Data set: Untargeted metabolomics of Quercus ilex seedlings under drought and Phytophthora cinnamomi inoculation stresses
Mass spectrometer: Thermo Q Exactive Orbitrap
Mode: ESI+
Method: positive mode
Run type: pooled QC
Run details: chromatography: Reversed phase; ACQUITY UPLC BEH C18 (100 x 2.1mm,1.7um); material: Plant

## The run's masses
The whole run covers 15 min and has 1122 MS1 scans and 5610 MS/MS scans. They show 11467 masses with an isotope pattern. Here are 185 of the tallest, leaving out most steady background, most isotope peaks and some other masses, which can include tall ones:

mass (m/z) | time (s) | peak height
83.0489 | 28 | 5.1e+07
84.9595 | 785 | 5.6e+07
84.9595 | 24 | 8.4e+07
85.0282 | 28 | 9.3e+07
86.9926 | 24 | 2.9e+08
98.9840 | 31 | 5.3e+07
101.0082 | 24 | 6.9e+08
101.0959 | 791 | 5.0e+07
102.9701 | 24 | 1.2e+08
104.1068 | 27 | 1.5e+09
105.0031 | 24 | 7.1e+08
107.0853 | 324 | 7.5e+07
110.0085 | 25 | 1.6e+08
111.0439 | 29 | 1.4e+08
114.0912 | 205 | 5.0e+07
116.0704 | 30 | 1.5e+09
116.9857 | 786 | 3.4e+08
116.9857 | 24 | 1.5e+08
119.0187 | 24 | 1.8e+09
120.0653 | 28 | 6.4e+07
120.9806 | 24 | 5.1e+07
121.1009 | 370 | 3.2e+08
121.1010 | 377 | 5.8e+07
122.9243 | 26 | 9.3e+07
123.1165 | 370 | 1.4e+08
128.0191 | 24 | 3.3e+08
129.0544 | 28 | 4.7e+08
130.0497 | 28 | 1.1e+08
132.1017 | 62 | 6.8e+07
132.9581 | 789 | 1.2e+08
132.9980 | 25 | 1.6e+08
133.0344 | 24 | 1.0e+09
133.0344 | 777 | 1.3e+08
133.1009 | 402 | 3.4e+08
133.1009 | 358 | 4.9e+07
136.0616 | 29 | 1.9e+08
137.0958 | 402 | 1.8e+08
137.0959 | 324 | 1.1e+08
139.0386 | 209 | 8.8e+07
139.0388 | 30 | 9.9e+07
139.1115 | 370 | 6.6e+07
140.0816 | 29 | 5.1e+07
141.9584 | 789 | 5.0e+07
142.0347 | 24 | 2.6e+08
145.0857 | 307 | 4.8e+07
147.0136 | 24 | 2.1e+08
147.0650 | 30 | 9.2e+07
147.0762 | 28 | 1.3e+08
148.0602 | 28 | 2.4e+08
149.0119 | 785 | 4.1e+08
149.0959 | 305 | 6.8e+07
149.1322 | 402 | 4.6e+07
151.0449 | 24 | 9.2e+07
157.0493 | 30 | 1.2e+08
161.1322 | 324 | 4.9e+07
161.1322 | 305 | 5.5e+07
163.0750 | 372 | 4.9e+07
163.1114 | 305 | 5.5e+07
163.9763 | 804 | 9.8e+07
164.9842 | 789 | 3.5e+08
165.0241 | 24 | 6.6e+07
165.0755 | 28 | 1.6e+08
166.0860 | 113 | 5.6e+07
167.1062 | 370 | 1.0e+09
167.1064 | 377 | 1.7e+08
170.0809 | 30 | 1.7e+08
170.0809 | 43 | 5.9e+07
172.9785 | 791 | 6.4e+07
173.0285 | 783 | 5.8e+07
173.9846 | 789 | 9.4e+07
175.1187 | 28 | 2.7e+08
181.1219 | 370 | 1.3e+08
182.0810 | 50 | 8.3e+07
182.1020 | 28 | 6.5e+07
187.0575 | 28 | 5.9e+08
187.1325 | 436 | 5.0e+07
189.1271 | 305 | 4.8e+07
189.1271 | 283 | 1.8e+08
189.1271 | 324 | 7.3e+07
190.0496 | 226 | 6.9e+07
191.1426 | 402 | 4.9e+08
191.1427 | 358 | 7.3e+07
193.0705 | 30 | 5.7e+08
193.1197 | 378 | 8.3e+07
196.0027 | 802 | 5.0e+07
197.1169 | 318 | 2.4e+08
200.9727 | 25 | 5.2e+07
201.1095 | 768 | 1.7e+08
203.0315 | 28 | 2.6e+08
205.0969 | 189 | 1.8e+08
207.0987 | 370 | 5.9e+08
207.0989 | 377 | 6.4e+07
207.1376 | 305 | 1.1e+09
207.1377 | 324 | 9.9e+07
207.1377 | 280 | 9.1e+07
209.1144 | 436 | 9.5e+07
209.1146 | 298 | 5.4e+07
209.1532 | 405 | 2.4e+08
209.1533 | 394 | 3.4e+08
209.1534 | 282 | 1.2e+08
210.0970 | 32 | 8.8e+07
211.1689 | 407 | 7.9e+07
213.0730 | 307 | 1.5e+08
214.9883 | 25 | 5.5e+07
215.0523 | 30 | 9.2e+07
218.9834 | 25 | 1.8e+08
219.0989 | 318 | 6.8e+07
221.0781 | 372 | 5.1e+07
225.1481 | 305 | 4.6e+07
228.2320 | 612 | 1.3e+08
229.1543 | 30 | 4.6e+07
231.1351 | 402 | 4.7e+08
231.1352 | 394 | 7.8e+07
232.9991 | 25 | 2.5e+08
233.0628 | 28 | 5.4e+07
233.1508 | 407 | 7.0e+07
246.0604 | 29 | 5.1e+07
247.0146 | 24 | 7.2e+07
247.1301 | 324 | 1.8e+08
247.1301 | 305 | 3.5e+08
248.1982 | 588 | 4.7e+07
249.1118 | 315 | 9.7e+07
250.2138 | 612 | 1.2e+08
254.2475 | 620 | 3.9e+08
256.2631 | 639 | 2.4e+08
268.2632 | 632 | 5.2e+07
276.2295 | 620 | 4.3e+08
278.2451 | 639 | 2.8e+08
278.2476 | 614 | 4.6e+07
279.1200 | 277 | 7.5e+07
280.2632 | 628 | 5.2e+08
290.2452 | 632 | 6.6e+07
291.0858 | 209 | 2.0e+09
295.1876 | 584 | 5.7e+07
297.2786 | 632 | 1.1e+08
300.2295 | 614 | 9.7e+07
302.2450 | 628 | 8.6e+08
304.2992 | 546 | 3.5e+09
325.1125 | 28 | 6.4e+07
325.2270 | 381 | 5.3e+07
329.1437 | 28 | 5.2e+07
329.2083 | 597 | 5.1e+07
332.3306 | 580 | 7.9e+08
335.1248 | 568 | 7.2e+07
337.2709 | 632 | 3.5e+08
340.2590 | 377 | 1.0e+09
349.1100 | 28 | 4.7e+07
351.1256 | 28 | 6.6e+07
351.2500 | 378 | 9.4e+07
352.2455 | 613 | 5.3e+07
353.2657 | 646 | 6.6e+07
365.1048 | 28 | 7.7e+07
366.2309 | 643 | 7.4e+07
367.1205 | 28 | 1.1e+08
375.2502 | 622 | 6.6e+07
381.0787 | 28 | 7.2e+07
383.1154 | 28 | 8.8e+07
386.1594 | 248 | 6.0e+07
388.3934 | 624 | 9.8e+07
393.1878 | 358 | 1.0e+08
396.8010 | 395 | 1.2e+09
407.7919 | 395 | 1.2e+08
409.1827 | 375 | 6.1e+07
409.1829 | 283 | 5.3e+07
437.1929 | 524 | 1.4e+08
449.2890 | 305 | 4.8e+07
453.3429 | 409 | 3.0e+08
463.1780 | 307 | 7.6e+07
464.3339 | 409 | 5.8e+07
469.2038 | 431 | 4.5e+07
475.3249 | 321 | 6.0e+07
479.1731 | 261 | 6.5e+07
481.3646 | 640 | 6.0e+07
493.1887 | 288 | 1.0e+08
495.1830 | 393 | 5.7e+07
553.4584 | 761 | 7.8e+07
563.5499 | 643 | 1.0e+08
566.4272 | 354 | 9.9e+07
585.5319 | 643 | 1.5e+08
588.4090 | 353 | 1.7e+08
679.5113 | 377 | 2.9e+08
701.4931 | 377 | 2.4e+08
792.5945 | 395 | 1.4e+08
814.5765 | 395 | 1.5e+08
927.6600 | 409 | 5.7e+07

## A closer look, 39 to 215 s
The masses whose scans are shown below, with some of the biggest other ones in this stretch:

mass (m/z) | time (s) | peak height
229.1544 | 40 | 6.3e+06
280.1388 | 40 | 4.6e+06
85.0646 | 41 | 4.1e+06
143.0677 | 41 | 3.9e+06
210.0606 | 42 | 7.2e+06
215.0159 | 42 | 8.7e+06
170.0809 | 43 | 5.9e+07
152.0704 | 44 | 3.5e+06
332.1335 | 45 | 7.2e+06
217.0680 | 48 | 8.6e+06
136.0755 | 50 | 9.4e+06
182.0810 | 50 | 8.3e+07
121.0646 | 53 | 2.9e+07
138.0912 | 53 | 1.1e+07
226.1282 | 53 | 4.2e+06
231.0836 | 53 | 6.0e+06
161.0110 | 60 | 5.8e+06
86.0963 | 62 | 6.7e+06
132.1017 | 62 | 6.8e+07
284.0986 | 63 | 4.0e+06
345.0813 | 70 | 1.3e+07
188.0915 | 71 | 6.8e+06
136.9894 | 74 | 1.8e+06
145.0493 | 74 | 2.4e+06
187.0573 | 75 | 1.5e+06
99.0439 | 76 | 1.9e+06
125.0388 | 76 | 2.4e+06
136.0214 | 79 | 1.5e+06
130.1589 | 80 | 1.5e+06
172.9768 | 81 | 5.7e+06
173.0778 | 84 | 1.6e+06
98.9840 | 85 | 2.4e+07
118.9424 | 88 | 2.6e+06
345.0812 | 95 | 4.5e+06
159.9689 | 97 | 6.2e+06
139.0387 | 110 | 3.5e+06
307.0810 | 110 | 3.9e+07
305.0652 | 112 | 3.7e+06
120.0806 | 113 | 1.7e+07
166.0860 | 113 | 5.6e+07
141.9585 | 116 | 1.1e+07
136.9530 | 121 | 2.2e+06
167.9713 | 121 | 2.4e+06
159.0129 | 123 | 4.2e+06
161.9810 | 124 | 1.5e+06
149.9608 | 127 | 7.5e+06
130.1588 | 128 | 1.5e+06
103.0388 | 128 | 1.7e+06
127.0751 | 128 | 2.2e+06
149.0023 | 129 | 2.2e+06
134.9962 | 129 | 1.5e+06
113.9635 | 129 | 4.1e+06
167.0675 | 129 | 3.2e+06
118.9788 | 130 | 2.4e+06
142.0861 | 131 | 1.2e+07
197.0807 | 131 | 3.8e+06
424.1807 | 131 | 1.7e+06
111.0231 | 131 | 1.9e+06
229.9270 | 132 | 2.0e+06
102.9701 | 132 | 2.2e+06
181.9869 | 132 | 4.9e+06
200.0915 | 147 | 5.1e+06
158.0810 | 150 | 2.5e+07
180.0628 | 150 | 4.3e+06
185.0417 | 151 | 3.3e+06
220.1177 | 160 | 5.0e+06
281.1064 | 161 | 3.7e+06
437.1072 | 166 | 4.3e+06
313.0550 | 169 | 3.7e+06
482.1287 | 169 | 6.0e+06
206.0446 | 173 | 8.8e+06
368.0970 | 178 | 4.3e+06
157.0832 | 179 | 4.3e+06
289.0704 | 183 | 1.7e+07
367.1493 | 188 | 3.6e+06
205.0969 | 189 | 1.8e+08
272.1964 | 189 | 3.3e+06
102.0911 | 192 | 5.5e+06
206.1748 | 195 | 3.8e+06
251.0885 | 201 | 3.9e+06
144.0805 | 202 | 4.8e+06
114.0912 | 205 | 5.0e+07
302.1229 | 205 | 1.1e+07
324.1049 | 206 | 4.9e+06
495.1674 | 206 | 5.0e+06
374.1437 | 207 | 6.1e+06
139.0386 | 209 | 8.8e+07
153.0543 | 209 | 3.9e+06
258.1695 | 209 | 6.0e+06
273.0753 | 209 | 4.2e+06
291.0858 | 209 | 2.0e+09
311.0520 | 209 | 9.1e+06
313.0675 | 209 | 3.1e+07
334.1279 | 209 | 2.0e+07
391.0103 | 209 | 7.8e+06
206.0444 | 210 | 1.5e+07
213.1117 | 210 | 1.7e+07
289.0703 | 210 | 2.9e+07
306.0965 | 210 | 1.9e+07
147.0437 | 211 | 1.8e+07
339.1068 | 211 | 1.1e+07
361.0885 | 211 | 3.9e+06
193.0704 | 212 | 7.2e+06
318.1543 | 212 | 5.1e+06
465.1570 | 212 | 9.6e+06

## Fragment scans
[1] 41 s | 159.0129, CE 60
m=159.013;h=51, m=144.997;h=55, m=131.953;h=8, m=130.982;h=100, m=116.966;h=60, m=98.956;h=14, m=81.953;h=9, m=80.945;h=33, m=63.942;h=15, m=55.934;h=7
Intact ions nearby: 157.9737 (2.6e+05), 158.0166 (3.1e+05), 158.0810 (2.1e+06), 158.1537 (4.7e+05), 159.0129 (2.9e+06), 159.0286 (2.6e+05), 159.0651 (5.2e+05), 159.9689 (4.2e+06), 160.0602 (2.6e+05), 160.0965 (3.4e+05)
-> Reads as inorganic or metal-containing ion.

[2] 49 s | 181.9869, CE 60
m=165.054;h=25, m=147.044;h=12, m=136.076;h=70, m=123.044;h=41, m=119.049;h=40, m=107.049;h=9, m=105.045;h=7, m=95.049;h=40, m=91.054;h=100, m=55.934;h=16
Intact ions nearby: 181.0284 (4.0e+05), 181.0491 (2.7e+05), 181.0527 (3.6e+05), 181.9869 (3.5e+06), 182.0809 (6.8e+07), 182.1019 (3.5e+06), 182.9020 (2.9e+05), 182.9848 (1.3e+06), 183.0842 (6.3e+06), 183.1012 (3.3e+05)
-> Reads as inorganic or metal-containing ion. A better scan would help confirm this. The spectrum may be mixed.

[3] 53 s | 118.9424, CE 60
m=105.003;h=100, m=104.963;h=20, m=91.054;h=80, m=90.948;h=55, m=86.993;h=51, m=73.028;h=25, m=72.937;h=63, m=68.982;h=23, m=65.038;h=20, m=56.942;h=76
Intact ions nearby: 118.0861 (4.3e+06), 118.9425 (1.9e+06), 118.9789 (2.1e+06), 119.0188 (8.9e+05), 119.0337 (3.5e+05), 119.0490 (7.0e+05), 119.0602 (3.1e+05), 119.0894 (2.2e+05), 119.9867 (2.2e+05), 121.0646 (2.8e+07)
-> Reads as inorganic or metal-containing ion. A better scan would help confirm this. The spectrum may be mixed.

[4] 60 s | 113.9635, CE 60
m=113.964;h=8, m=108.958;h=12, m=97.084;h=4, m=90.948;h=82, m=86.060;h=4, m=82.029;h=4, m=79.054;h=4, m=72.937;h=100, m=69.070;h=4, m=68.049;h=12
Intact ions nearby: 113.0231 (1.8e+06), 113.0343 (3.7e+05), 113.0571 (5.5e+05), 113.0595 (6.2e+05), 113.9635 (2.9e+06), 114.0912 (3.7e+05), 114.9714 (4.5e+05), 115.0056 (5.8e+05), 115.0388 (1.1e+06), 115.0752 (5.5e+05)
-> Probably not a sample metabolite as such: iron adduct ion, FeC2H4NO+.

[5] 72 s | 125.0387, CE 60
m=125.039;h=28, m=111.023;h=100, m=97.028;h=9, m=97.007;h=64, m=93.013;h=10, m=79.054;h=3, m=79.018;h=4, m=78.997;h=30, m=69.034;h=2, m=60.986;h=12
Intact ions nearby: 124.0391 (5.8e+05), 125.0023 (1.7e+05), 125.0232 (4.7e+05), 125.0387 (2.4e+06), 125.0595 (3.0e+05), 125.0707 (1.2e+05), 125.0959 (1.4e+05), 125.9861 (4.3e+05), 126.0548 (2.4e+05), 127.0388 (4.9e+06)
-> Probably not a sample metabolite as such: aluminium adduct ion, AlC2H10O4+.

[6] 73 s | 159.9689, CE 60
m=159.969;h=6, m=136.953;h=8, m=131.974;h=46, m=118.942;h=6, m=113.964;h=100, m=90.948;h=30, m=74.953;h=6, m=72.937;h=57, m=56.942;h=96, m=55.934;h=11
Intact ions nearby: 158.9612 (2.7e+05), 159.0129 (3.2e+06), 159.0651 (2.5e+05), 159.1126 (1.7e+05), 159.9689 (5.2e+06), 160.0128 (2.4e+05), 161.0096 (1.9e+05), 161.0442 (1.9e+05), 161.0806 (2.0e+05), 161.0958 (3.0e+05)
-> Reads as inorganic or metal-containing ion.

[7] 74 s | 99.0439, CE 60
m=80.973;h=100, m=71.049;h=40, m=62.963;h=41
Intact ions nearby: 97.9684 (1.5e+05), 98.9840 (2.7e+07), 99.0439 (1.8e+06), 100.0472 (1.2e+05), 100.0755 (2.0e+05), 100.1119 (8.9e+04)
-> Best ion formula, uncertain: C5H7O2+. The spectrum may be mixed.

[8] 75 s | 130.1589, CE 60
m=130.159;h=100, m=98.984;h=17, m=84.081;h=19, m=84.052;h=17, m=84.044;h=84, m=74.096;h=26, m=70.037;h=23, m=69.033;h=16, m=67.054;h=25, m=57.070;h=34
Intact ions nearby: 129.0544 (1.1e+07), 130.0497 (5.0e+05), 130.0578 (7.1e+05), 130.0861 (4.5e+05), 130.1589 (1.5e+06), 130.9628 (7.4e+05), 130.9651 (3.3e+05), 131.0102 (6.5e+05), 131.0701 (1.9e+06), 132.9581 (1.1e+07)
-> Best ion formula, uncertain: C8H20N+. Much of the strong signal is not assigned to this ion. The spectrum may be mixed.

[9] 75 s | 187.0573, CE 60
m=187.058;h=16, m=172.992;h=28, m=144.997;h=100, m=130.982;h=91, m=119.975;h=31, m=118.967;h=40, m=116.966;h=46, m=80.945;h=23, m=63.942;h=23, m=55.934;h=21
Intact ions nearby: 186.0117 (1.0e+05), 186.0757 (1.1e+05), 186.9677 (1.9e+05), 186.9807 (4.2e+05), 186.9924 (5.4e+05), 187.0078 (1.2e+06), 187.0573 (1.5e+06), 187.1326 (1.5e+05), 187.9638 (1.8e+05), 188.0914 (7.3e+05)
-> Best ion formula, uncertain: C6H12NaO5+. Another ion of the same compound would help confirm this. Much of the strong signal is not assigned to this ion. The spectrum may be mixed.

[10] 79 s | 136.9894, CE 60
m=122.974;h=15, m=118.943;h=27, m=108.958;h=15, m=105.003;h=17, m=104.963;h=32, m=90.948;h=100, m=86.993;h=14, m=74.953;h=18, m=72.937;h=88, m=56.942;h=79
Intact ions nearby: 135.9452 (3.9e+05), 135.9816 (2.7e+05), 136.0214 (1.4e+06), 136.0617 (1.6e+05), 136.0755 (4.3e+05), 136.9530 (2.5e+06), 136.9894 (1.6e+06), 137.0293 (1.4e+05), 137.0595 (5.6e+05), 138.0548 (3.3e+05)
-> Reads as inorganic or metal-containing ion. The spectrum may be mixed.

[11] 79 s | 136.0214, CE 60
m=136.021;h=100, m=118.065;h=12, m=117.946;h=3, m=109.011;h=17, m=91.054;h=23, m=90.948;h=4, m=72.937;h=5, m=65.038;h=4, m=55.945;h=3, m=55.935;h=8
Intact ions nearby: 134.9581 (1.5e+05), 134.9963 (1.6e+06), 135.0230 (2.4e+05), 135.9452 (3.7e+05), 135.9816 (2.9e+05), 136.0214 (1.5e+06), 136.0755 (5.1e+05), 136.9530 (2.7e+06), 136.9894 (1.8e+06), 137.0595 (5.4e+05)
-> The ion is C7H6NS+. A better scan would help confirm this. The spectrum may be mixed.

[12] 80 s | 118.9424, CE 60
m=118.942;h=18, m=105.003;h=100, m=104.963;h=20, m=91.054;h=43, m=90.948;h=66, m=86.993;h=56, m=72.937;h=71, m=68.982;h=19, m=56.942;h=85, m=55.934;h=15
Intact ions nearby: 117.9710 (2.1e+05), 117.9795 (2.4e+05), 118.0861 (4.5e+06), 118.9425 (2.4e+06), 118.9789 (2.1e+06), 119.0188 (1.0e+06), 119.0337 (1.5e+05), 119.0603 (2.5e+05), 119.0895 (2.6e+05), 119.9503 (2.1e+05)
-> Reads as inorganic or metal-containing ion. The spectrum may be mixed.

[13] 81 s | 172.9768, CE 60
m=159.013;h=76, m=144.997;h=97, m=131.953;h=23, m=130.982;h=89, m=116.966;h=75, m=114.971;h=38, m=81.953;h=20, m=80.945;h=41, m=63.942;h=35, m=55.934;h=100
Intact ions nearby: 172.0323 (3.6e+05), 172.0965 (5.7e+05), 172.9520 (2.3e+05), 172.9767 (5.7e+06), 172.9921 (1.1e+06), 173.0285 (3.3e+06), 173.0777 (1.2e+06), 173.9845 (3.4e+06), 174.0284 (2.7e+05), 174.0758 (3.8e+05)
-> Reads as inorganic or metal-containing ion. The spectrum may be mixed.

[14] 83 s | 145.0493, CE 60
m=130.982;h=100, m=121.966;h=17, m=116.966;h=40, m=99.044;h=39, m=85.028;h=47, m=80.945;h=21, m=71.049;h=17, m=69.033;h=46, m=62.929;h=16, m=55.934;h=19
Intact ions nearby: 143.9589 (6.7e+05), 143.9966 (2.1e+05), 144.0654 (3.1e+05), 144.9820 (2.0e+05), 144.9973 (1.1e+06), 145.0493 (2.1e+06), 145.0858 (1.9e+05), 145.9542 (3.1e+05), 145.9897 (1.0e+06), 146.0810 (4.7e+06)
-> The ion is C6H9O4+.

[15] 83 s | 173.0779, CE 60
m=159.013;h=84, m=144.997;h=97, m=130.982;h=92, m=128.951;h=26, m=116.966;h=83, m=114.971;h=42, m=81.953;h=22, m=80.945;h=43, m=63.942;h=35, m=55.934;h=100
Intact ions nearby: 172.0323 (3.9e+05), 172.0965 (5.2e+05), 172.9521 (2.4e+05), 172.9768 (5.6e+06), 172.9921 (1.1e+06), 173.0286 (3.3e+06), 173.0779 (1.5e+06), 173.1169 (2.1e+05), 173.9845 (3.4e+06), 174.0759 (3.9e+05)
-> Reads as inorganic or metal-containing ion. The spectrum may be mixed.

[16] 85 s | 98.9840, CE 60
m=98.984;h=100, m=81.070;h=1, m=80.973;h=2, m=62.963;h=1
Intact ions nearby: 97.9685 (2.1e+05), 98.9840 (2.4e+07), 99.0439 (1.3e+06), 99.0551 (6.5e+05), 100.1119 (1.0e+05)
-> Reads as inorganic or metal-containing ion. A better scan would help confirm this.

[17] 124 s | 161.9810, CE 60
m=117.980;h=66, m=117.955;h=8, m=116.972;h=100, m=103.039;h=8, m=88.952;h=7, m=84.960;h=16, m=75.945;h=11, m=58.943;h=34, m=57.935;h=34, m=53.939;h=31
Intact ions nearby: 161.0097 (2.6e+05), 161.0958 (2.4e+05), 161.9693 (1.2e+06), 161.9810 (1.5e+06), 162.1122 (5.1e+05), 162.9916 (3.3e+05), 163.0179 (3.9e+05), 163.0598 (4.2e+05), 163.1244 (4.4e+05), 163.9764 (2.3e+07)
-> Reads as inorganic or metal-containing ion. The spectrum may be mixed.

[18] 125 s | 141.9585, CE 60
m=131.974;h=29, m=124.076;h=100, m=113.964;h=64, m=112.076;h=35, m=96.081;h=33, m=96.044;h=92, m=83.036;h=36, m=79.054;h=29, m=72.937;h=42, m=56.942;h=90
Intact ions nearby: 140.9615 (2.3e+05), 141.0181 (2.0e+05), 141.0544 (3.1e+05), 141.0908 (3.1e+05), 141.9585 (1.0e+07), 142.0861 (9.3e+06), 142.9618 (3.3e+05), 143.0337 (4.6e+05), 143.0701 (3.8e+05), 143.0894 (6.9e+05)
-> Probably not a sample metabolite as such: iron adduct ion, FeC3H4NO2+. A better scan would help confirm this.

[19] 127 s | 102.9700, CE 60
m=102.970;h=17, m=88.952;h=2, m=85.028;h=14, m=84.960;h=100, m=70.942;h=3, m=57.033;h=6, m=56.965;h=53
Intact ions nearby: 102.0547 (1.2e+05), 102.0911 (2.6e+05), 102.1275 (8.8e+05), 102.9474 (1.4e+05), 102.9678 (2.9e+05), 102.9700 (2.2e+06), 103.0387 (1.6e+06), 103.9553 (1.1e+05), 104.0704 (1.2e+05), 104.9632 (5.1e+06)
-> Reads as inorganic or metal-containing ion. A better scan would help confirm this. The spectrum may be mixed.

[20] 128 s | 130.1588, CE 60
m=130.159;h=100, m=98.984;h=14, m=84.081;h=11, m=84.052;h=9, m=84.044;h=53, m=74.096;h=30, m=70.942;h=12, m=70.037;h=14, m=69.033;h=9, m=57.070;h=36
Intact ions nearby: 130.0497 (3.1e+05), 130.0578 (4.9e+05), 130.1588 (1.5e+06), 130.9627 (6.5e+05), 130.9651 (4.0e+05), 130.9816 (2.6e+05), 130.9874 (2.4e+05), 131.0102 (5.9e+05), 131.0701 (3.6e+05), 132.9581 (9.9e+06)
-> Best ion formula, uncertain: C8H20N+.

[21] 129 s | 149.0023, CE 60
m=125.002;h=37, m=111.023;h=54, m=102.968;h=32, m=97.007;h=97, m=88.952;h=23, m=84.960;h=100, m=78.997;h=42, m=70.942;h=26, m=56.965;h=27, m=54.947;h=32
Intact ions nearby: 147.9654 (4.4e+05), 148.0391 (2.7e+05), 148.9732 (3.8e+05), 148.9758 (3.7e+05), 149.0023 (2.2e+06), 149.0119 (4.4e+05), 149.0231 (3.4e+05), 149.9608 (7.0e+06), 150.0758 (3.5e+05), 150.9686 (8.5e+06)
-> Probably not a sample metabolite as such: calcium adduct ion, CaC5H5N2O+. A better scan would help confirm this. The spectrum may be mixed.

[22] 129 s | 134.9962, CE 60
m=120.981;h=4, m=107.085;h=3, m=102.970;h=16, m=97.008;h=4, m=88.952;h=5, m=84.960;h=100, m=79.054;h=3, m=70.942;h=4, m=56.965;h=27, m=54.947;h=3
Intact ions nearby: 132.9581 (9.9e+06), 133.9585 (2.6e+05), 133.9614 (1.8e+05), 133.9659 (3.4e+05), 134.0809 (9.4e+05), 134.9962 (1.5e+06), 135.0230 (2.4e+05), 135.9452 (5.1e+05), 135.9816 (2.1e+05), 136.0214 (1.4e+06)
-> Probably not a sample metabolite as such: calcium adduct ion, CaC2H7O4+.

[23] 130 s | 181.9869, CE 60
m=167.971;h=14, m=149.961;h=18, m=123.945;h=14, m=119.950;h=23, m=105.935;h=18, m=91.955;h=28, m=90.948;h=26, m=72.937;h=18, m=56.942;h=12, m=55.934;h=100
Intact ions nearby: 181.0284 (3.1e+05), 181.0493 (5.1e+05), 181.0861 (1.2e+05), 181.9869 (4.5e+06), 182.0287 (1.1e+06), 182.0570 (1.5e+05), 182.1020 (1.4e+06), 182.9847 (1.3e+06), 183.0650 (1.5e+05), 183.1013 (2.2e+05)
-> Reads as inorganic or metal-containing ion.

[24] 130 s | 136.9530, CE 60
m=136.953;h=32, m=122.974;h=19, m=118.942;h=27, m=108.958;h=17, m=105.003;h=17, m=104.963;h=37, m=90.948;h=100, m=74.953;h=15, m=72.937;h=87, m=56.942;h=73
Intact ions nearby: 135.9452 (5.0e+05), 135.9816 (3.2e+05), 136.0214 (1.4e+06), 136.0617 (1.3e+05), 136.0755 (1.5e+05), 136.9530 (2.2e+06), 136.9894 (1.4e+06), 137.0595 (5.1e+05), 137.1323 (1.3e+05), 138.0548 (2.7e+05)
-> Reads as inorganic or metal-containing ion. The spectrum may be mixed.

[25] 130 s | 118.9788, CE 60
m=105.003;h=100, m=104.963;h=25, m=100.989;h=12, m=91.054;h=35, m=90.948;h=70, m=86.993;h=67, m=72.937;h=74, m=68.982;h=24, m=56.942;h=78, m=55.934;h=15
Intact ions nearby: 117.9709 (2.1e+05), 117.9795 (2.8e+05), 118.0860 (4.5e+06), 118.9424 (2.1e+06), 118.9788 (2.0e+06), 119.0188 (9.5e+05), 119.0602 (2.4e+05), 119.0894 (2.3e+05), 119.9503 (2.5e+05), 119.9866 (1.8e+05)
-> Neutral losses: C2H4 to 90.948, C2H6O to 72.937. No confident formula. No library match. The spectrum may be mixed.

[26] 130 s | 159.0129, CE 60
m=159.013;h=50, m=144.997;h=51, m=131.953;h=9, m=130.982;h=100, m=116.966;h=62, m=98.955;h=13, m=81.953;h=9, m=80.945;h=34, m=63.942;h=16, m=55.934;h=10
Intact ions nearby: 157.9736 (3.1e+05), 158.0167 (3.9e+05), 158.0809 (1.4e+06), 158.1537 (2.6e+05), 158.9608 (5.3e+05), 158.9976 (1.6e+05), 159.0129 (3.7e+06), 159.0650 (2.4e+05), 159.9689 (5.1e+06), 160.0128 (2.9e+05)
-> Reads as inorganic or metal-containing ion.

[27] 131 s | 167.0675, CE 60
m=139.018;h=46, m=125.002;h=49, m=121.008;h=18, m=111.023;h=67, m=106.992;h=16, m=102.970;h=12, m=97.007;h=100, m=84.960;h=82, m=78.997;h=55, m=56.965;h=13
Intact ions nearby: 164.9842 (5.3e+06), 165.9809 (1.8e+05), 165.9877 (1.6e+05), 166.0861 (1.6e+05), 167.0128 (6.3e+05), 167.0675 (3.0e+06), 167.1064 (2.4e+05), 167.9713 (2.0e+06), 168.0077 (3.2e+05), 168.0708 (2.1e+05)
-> The ion is C7H12NaO3+. Another ion of the same compound would help confirm this. Much of the strong signal is not assigned to this ion.

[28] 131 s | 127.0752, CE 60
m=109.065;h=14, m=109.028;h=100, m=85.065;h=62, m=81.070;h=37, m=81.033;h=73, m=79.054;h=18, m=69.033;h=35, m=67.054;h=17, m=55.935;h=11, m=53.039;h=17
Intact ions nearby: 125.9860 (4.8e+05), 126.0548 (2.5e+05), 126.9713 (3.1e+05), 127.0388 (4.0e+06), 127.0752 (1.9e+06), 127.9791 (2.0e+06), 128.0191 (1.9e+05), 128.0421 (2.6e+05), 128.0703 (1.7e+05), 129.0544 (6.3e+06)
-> The ion is C7H11O2+. The spectrum may be mixed.
Peak formulas, by exact mass: 53.039 = C4H5+; 67.054 = C5H7+; 69.033 = C4H5O+; 79.054 = C6H7+; 81.033 = C5H5O+; 81.070 = C6H9+; 85.065 = C5H9O+; 109.065 = C7H9O+

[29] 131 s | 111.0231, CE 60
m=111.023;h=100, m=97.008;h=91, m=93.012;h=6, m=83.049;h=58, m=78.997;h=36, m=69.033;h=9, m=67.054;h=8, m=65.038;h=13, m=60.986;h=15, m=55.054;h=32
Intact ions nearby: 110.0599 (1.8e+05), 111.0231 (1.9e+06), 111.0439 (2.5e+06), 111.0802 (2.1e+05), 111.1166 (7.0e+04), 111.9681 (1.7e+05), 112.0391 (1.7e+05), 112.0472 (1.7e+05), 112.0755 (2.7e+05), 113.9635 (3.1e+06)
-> Neutral losses: CH4O to 78.997. No confident formula. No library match. The spectrum may be mixed.

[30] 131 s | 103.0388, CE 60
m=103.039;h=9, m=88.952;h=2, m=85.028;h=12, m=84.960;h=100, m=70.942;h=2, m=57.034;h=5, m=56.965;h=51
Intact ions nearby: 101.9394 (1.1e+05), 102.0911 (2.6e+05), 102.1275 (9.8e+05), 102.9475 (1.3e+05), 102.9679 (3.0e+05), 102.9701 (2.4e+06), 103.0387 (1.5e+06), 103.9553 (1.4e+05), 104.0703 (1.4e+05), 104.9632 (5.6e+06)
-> Likely formula C4H6O3 ([M+H]+, ion C4H7O3+). Much of the strong signal is not assigned to this ion. The spectrum may be mixed.

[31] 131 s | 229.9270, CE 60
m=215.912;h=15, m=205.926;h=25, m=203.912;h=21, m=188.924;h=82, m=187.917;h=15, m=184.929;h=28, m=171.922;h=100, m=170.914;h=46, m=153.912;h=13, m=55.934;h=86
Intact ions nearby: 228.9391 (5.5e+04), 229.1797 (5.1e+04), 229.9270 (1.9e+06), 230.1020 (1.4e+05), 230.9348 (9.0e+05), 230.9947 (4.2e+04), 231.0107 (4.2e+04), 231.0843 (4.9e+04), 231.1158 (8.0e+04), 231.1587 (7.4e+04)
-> Reads as inorganic or metal-containing ion.

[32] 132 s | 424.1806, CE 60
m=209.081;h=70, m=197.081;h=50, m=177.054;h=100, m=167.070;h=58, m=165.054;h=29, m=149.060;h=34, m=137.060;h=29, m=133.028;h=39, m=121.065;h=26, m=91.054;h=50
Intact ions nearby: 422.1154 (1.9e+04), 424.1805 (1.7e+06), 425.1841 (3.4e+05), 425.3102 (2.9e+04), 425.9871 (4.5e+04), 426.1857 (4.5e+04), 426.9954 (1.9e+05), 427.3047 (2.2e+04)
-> Tentatively COc1cc(C(O)C(CO)OC2OC(CO)C(O)C(O)C2O)cc(OC)c1O or a related isomer (C17H26O11, [M+NH4]+).
Peak formulas, by exact mass: 91.054 = C7H7+; 121.065 = C8H9O+; 133.028 = C8H5O2+; 137.060 = C8H9O2+; 149.060 = C9H9O2+; 165.054 = C9H9O3+; 167.070 = C9H11O3+; 177.054 = C10H9O3+; 197.081 = C10H13O4+; 209.081 = C11H13O4+

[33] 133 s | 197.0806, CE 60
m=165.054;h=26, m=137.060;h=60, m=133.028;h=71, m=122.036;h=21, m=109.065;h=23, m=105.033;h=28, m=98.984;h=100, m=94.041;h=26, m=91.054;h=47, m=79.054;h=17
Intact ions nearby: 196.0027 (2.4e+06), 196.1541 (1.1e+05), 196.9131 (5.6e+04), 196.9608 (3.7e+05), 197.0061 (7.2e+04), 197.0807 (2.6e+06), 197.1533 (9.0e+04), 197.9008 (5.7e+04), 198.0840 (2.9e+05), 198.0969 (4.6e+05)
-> The ion is C10H13O4+.
Structure candidates for C10H12O4 [M+H]+, most likely first: 4-[(E)-2-hydroxyethenyl]-2,6-dimethoxyphenol, COc1cc(C=CO)cc(OC)c1O 0.21; COC=Cc1cc(O)c(O)c(OC)c1 (in silico) 0.03; none of these 0.76
Peak formulas, by exact mass: 79.054 = C6H7+; 91.054 = C7H7+; 94.041 = C6H6O+•; 105.033 = C7H5O+; 109.065 = C7H9O+; 122.036 = C7H6O2+•; 133.028 = C8H5O2+; 137.060 = C8H9O2+; 165.054 = C9H9O3+

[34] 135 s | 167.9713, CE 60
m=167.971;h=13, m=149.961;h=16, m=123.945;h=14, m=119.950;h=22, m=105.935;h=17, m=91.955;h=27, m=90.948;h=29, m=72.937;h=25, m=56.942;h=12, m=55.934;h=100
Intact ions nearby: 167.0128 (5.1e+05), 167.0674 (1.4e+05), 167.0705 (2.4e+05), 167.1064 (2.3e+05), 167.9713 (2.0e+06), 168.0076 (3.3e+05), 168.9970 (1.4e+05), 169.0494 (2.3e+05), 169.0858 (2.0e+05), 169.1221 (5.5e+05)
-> Reads as inorganic or metal-containing ion.

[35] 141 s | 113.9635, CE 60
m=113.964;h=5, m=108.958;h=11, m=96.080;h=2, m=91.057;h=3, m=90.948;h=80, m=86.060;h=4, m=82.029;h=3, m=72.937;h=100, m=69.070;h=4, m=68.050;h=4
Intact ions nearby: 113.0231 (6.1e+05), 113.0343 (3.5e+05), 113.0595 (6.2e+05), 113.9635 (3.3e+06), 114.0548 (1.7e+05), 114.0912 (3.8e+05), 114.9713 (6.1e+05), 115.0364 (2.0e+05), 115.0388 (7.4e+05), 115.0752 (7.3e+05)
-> Probably not a sample metabolite as such: iron adduct ion, FeC2H4NO+.

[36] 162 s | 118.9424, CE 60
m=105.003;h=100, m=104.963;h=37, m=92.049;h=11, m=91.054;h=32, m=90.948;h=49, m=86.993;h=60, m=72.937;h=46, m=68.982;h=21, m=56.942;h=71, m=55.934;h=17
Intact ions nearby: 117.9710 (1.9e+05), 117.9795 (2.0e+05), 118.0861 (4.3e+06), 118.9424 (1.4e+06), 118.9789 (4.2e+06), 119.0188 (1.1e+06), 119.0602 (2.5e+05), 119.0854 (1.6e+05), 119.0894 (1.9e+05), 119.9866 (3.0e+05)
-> Reads as inorganic or metal-containing ion. The spectrum may be mixed.

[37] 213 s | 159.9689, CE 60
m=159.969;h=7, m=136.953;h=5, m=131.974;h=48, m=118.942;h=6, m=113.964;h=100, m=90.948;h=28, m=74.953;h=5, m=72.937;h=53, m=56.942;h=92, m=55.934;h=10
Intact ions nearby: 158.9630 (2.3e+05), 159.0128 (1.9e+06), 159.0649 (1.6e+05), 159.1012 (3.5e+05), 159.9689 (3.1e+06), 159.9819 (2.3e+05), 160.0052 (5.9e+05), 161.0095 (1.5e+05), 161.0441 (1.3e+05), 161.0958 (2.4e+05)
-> Reads as inorganic or metal-containing ion.

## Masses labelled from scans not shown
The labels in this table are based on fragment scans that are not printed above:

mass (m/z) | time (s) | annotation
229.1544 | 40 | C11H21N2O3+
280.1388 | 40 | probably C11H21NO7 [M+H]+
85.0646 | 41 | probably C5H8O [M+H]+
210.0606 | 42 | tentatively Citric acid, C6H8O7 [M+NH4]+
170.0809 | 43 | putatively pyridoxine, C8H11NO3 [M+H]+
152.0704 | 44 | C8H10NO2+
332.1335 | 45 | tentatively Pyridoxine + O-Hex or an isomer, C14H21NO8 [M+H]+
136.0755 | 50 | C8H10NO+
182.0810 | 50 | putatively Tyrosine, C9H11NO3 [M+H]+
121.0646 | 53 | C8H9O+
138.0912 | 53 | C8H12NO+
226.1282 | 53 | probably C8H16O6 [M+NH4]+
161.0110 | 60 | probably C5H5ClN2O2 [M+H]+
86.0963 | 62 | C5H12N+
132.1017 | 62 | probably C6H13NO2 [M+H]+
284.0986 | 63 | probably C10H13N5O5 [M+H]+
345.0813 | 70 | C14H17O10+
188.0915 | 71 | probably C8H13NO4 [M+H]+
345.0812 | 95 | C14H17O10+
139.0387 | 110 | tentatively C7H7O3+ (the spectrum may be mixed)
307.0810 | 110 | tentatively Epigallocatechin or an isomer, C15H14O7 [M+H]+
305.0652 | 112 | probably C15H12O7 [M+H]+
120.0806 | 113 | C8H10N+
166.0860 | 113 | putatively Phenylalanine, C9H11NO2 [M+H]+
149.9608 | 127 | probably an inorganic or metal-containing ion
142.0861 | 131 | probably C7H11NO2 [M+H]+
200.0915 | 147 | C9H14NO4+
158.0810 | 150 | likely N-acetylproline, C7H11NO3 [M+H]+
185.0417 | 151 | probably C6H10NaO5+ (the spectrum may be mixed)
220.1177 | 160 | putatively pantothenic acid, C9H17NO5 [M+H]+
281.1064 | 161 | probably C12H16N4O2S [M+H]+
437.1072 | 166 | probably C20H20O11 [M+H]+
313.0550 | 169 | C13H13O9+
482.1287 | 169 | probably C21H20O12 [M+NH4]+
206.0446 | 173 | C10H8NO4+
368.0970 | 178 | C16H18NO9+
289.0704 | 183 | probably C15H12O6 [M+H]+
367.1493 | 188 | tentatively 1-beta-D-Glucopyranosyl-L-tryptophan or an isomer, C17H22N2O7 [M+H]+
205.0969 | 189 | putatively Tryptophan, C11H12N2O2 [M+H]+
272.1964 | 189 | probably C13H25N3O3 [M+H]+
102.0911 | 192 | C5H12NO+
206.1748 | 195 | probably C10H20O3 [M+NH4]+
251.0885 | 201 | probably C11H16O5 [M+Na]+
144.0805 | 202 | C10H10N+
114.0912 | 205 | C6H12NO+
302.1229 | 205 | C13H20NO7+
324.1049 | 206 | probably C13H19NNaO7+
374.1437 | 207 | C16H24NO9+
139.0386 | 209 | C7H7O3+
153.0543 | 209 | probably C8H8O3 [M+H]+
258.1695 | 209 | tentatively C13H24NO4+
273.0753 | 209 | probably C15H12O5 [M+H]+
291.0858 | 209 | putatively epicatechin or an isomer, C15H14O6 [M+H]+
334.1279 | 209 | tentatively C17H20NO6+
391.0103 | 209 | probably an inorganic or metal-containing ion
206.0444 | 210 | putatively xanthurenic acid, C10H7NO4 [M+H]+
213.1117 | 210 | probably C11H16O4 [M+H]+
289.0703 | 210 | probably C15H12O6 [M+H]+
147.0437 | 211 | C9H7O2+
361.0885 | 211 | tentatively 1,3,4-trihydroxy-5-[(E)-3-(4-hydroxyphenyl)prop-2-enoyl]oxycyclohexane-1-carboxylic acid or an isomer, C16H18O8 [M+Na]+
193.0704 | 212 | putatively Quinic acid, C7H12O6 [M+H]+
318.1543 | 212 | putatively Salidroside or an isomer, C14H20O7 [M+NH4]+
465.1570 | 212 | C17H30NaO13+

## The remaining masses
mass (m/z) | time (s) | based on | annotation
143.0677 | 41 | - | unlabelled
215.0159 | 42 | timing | probably [M+Na]+ of the molecule that gives 210.0606 (tentatively Citric acid)
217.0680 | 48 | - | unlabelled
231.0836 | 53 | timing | probably [M+Na]+ of the molecule that gives 226.1282 (C8H16O6)
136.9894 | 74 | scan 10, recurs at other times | probably an inorganic or metal-containing ion (perhaps background, or a peak's tail)
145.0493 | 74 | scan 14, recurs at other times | probably C6H9O4+ (perhaps background, or a peak's tail)
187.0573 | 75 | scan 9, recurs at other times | tentatively C6H12NaO5+ (the spectrum may be mixed) (perhaps background, or a peak's tail)
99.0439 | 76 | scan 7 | tentatively C5H7O2+ (the spectrum may be mixed)
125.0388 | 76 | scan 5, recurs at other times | probably an aluminium adduct ion (perhaps background, or a peak's tail)
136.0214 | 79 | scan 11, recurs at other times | probably C7H6NS+ (the spectrum may be mixed) (perhaps background, or a peak's tail)
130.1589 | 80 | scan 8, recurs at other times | tentatively C8H20N+ (the spectrum may be mixed) (perhaps background, or a peak's tail)
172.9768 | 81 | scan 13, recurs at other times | probably an inorganic or metal-containing ion (perhaps background, or a peak's tail)
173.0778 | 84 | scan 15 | probably an inorganic or metal-containing ion
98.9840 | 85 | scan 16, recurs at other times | probably an inorganic or metal-containing ion (perhaps background, or a peak's tail)
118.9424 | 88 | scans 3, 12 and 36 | probably an inorganic or metal-containing ion
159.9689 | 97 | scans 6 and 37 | probably an inorganic or metal-containing ion
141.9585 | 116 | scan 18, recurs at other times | probably an iron adduct ion (perhaps background, or a peak's tail)
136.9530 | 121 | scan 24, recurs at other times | probably an inorganic or metal-containing ion (perhaps background, or a peak's tail)
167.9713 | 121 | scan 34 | probably an inorganic or metal-containing ion
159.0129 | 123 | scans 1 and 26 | probably an inorganic or metal-containing ion
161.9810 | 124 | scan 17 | probably an inorganic or metal-containing ion
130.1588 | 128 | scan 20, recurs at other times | tentatively C8H20N+ (perhaps background, or a peak's tail)
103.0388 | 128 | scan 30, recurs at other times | probably C4H6O3 [M+H]+ (the spectrum may be mixed) (perhaps background, or a peak's tail)
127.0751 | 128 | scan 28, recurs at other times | C7H11O2+ (the spectrum may be mixed) (perhaps background, or a peak's tail)
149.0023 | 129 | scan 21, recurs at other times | probably a calcium adduct ion (perhaps background, or a peak's tail)
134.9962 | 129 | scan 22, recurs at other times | probably a calcium adduct ion (perhaps background, or a peak's tail)
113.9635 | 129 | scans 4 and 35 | probably an iron adduct ion
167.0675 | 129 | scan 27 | probably C7H12NaO3+ (the spectrum may be mixed)
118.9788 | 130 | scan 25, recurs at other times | unlabelled (perhaps background, or a peak's tail)
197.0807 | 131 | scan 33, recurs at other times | C10H13O4+ (perhaps background, or a peak's tail)
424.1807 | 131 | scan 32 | tentatively COc1cc(C(O)C(CO)OC2OC(CO)C(O)C(O)C2O)cc(OC)c1O or an isomer, C17H26O11 [M+NH4]+
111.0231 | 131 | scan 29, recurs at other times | unlabelled (perhaps background, or a peak's tail)
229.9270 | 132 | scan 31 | probably an inorganic or metal-containing ion
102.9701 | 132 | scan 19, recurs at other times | probably an inorganic or metal-containing ion (perhaps background, or a peak's tail)
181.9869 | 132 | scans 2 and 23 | probably an inorganic or metal-containing ion
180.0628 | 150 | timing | probably [M+Na]+ of the molecule that gives 158.0810 (likely N-acetylproline)
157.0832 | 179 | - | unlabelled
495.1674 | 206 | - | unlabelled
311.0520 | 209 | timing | probably [M+Na]+ of the molecule that gives 289.0703 (C15H12O6)
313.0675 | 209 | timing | probably [M+Na]+ of the molecule that gives 291.0858 (putatively epicatechin or an isomer)
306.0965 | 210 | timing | probably [M+NH4]+ of the molecule that gives 289.0703 (C15H12O6)
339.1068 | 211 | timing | probably [M+H]+ of the molecule that gives 361.0885 (C16H18O8)

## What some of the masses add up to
- At 42 s, 2 masses probably come from one molecule, tentatively Citric acid (C6H8O7): 210.0606 [M+NH4]+ and 215.0159 [M+Na]+.
- At 53 s, 2 masses probably come from one molecule, C8H16O6: 226.1282 [M+NH4]+ and 231.0836 [M+Na]+.
- At 150 s, 2 masses probably come from one molecule, likely N-acetylproline (C7H11NO3): 158.0810 [M+H]+ and 180.0628 [M+Na]+.
- At 209 s, 2 masses probably come from one molecule, putatively epicatechin or an isomer (C15H14O6): 291.0858 [M+H]+ and 313.0675 [M+Na]+.
- At 210 s, 3 masses probably come from one molecule, C15H12O6: 289.0703 [M+H]+, 311.0520 [M+Na]+ and 306.0965 [M+NH4]+.
- At 211 s, 2 masses probably come from one molecule, tentatively 1,3,4-trihydroxy-5-[(E)-3-(4-hydroxyphenyl)prop-2-enoyl]oxycyclohexane-1-carboxylic acid or an isomer (C16H18O8): 361.0885 [M+Na]+ and 339.1068 [M+H]+.